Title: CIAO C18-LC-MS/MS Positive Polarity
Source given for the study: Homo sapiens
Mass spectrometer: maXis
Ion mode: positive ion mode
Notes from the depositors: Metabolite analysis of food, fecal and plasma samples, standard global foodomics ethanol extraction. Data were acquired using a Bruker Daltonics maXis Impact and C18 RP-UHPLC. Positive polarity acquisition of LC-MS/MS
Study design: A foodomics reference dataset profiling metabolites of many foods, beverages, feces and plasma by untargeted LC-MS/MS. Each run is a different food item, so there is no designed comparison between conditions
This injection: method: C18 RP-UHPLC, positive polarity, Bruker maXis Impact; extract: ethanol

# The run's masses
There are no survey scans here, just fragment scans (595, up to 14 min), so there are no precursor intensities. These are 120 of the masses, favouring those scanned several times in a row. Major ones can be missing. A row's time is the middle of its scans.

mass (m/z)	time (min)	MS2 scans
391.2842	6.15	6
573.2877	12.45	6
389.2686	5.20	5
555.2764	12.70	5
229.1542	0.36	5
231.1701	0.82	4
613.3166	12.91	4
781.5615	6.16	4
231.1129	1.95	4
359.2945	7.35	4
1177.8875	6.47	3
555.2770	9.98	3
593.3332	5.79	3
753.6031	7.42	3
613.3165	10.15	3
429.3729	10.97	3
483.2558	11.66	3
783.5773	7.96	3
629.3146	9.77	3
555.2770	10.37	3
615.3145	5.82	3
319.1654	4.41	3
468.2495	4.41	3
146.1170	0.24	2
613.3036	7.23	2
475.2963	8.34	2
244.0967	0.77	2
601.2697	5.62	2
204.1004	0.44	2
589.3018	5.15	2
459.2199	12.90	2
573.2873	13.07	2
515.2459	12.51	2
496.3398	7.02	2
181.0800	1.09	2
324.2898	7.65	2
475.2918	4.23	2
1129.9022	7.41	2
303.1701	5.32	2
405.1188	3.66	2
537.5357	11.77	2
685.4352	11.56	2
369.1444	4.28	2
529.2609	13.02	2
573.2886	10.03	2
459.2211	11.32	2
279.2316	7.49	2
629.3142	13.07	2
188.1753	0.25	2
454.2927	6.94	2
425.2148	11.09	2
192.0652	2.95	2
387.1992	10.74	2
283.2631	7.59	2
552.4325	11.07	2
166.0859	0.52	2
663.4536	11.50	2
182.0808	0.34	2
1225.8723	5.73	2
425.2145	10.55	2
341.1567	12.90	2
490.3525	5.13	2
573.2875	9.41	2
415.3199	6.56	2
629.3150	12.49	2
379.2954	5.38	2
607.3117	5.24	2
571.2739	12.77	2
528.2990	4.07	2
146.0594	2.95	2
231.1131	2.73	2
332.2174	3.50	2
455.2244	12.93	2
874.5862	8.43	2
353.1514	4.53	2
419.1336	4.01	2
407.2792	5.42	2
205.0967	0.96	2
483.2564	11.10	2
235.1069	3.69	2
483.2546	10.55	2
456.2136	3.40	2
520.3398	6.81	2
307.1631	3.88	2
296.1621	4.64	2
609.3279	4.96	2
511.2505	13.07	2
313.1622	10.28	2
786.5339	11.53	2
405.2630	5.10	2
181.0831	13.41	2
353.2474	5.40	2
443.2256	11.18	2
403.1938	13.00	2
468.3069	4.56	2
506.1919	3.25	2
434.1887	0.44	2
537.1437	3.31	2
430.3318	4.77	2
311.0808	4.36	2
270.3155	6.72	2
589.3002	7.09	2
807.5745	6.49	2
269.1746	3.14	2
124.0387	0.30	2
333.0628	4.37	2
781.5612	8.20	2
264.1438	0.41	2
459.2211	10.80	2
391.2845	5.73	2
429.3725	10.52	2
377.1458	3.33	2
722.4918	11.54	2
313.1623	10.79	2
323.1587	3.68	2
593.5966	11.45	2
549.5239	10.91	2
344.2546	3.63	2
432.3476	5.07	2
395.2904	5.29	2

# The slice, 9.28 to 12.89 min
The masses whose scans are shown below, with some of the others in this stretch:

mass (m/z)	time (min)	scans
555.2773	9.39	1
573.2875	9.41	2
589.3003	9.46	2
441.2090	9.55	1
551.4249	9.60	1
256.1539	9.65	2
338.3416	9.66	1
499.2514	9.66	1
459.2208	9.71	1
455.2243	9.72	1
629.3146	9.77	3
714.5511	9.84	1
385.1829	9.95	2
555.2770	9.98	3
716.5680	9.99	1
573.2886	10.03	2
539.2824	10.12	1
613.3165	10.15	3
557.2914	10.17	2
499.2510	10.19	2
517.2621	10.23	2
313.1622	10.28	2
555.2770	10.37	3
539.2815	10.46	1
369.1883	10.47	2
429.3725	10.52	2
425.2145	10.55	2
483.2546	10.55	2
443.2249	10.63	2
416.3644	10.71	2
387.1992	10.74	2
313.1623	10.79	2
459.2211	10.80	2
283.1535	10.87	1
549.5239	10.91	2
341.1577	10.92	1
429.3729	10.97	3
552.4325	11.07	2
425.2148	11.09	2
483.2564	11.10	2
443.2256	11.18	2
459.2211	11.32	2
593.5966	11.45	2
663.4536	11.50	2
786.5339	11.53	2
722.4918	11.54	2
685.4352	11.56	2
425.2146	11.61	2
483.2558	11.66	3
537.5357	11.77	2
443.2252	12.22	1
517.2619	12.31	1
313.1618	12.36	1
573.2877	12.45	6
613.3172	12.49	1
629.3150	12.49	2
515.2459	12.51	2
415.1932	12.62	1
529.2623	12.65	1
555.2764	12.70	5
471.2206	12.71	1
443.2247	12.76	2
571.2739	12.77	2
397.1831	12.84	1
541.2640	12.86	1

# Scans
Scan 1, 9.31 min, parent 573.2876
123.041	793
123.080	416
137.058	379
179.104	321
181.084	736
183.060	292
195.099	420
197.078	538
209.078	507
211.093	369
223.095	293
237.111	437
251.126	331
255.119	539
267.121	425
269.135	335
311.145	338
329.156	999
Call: No confident match or formula.

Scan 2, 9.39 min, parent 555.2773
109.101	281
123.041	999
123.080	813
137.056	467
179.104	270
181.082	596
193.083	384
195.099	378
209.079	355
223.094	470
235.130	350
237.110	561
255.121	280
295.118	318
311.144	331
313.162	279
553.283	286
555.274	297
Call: Small ions: 109.101 C8H13+.

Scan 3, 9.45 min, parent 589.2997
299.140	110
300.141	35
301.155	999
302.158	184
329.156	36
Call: Best ion formula, uncertain: C33H41N4O6+.

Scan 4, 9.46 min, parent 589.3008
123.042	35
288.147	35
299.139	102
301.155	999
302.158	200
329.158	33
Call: Best ion formula, uncertain: C33H41N4O6+. A better scan would help confirm this.

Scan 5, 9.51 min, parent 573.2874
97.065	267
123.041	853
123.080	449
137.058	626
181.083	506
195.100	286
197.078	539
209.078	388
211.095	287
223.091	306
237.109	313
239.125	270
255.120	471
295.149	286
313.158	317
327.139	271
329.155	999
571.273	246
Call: Small ions: 97.065 C6H9O+.

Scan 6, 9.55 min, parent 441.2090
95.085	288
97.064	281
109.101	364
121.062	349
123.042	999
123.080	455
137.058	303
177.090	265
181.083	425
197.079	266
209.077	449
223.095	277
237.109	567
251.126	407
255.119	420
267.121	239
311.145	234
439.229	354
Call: Small ions: 109.101 C8H13+, 95.085 C7H11+. Candidate ion formulas, none certain: C20H34NaO9+ 0.22.

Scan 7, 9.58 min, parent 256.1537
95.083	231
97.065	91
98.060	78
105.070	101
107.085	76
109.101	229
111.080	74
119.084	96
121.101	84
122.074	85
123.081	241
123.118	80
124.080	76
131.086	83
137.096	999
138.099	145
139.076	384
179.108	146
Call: Small ions: 137.096 C9H13O+, 121.101 C9H13+, 111.080 C7H11O+, 109.101 C8H13+, 107.085 C8H11+, 105.070 C8H9+, 98.060 C5H8NO+, 97.065 C6H9O+.

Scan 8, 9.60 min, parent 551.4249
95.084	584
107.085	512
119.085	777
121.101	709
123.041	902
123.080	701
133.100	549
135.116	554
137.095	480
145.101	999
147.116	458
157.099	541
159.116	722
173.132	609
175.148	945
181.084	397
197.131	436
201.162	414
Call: Likely formula C40H54O ([M+H]+, ion C40H55O+). Class: Prenol lipids. A better scan would help confirm this.
Annotated peaks: 95.084 C7H11+ | 107.085 C8H11+ | 119.085 C9H11+ | 121.101 C9H13+ | 133.100 C10H13+ | 135.116 C10H15+ | 137.095 C9H13O+ | 145.101 C11H13+ | 147.116 C11H15+ | 159.116 C12H15+ | 173.132 C13H17+ | 175.148 C13H19+ | 197.131 C15H17+

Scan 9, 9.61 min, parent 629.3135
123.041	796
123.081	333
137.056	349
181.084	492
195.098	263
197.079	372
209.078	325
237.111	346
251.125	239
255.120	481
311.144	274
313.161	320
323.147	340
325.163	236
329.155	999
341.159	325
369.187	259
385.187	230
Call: Unknown.

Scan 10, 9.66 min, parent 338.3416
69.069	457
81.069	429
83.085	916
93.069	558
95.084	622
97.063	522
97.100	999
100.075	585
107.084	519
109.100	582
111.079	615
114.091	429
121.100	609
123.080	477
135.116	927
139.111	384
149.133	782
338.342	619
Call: Likely formula C22H43NO ([M+H]+, ion C22H44NO+). Class: Fatty Acyls.
Annotated peaks: 69.069 C5H9+ | 81.069 C6H9+ | 83.085 C6H11+ | 93.069 C7H9+ | 95.084 C7H11+ | 97.063 C6H9O+ | 97.100 C7H13+ | 100.075 C5H10NO+ | 107.084 C8H11+ | 109.100 C8H13+ | 111.079 C7H11O+ | 114.091 C6H12NO+ | 121.100 C9H13+ | 135.116 C10H15+ | 139.111 C9H15O+ (C13H29N lost) | 149.133 C11H17+ | 338.342 precursor

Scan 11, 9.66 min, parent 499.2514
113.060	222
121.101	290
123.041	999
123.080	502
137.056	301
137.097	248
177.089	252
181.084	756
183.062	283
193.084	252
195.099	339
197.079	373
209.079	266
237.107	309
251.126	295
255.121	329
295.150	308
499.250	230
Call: Small ions: 121.101 C9H13+, 113.060 C6H9O2+.

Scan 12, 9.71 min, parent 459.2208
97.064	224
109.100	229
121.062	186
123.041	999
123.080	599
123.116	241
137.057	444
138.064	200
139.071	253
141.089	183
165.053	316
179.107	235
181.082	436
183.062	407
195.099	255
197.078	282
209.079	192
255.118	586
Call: Small ions: 123.116 C9H15+, 97.064 C6H9O+.

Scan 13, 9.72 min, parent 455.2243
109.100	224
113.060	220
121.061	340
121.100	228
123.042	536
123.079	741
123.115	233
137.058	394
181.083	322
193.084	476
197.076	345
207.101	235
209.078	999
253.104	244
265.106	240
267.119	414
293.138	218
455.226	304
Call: Small ions: 121.100 C9H13+, 113.060 C6H9O2+, 109.100 C8H13+.

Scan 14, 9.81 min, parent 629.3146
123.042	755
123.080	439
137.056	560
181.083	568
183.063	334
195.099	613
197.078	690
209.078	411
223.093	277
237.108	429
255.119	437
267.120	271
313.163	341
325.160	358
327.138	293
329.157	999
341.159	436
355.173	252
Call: Not annotated.

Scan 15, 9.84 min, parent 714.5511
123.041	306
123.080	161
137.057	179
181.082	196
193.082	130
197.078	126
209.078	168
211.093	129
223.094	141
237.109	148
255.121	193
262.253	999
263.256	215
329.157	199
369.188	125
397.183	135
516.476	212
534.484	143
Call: The ion is C40H76NO9+. A better scan would help confirm this.

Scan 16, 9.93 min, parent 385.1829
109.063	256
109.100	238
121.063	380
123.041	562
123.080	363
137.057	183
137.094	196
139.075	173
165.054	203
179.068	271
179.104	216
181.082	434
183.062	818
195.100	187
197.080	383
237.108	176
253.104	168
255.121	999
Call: Small ions: 139.075 C8H11O2+, 109.100 C8H13+.

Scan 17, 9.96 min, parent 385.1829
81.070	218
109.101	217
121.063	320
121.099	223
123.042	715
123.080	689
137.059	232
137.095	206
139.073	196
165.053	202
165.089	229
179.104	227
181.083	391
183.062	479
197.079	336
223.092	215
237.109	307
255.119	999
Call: Small ions: 109.101 C8H13+, 81.070 C6H9+.

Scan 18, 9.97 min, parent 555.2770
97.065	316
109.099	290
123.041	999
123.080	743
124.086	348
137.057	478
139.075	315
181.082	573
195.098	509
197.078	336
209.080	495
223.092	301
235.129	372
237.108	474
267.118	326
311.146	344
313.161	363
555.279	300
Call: Small ions: 139.075 C8H11O2+, 97.065 C6H9O+.

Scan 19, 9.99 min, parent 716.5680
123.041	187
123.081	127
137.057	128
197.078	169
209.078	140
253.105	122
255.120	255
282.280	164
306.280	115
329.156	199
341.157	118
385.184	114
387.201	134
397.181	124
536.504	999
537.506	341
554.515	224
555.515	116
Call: The ion is C40H78NO9+.

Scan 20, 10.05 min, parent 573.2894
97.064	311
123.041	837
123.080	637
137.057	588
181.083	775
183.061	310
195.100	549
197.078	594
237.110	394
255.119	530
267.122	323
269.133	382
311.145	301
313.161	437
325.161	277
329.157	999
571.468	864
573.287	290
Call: Small ions: 97.064 C6H9O+.

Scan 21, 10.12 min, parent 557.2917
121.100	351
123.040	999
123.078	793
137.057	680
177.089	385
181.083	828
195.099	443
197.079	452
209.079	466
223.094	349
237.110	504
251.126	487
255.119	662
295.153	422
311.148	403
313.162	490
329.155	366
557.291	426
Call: Unknown.

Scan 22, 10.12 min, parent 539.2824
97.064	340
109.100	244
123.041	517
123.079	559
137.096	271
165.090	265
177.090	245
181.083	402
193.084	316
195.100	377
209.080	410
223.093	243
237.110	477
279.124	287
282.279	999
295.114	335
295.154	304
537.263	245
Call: Small ions: 137.096 C9H13O+, 109.100 C8H13+, 97.064 C6H9O+.

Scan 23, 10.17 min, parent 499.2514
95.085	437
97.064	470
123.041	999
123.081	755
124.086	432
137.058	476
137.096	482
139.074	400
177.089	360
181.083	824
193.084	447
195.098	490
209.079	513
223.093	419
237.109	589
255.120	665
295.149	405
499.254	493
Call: Best ion formula, uncertain: C23H40NaO10+.
Annotated peaks: 95.085 C7H11+ | 97.064 C6H9O+ | 137.096 C9H13O+ | 181.083 C8H14NaO3+ | 193.084 C9H14NaO3+ | 195.098 C9H16NaO3+ | 223.093 C10H16NaO4+ | 237.109 C11H18NaO4+ | 295.149 C14H24NaO5+ | 499.254 precursor

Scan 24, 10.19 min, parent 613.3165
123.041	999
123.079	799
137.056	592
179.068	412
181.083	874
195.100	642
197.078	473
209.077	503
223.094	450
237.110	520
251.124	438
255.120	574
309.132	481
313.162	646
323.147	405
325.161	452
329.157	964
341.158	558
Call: Unknown.

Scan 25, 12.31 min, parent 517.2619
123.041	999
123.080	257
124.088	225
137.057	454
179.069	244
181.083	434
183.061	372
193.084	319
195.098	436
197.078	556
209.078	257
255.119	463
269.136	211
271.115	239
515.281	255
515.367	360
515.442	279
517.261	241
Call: Unknown.

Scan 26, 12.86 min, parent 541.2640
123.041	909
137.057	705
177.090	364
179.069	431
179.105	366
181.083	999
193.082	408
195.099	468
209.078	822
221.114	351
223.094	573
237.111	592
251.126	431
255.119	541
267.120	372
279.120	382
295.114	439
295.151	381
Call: Best ion formula, uncertain: C27H41O11+. This spectrum alone may not be enough to confirm it. Some main peaks are unassigned, so the spectrum may be mixed.

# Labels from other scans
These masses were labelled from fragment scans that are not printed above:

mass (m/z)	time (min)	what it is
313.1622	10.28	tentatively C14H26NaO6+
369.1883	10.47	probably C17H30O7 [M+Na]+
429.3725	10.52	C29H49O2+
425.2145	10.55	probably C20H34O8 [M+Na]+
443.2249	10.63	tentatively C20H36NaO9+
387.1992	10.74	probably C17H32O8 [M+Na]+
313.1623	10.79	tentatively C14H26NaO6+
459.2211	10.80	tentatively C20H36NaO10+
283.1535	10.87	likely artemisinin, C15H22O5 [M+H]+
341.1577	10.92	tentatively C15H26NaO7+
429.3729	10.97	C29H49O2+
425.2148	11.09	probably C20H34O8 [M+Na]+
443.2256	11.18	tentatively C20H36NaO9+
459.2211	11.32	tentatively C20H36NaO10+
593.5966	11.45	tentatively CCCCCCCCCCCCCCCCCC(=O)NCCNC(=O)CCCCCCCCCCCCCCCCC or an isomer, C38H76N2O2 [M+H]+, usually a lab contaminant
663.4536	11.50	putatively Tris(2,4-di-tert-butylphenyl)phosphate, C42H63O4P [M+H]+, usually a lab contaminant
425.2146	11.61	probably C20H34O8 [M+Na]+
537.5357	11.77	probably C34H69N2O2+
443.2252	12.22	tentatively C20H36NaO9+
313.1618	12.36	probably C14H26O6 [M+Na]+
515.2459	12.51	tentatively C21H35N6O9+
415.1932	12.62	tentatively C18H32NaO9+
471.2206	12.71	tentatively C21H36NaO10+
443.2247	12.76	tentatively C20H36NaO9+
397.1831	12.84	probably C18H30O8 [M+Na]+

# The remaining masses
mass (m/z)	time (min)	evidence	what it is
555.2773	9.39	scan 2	unassigned
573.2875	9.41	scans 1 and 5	unassigned
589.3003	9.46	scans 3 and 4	tentatively C33H41N4O6+
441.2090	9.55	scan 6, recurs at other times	unassigned (perhaps background, or a peak's tail)
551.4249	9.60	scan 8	probably C40H54O [M+H]+
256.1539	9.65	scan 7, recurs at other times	unassigned (perhaps background, or a peak's tail)
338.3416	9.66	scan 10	probably C22H43NO [M+H]+
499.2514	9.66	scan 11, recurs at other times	unassigned (perhaps background, or a peak's tail)
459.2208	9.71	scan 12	unassigned
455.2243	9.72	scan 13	unassigned
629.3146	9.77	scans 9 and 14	unassigned
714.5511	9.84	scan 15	probably C40H76NO9+
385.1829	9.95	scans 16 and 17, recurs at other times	unassigned (perhaps background, or a peak's tail)
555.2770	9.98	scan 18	unassigned
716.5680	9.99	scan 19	probably C40H78NO9+
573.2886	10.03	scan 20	unassigned
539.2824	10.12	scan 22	unassigned
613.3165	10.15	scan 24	unassigned
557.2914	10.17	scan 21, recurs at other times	unassigned (perhaps background, or a peak's tail)
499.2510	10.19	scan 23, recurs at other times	tentatively C23H40NaO10+ (perhaps background, or a peak's tail)
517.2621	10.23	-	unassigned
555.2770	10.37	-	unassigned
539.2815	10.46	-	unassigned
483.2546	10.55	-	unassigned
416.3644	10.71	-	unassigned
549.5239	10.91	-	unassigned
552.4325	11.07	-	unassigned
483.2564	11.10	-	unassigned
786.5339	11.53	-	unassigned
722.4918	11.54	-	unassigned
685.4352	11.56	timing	probably [M+Na]+ of the molecule that gives 663.4536 (putatively Tris(2,4-di-tert-butylphenyl)phosphate), usually a lab contaminant
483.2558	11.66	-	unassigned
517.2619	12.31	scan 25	unassigned
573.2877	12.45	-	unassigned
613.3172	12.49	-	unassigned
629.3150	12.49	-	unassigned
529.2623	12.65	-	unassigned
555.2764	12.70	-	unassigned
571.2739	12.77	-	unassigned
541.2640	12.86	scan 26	tentatively C27H41O11+ (the spectrum may be mixed)

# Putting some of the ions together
- At 11.50 min, 2 masses probably come from one molecule, putatively Tris(2,4-di-tert-butylphenyl)phosphate (C42H63O4P), usually a lab contaminant: 663.4536 [M+H]+ and 685.4352 [M+Na]+.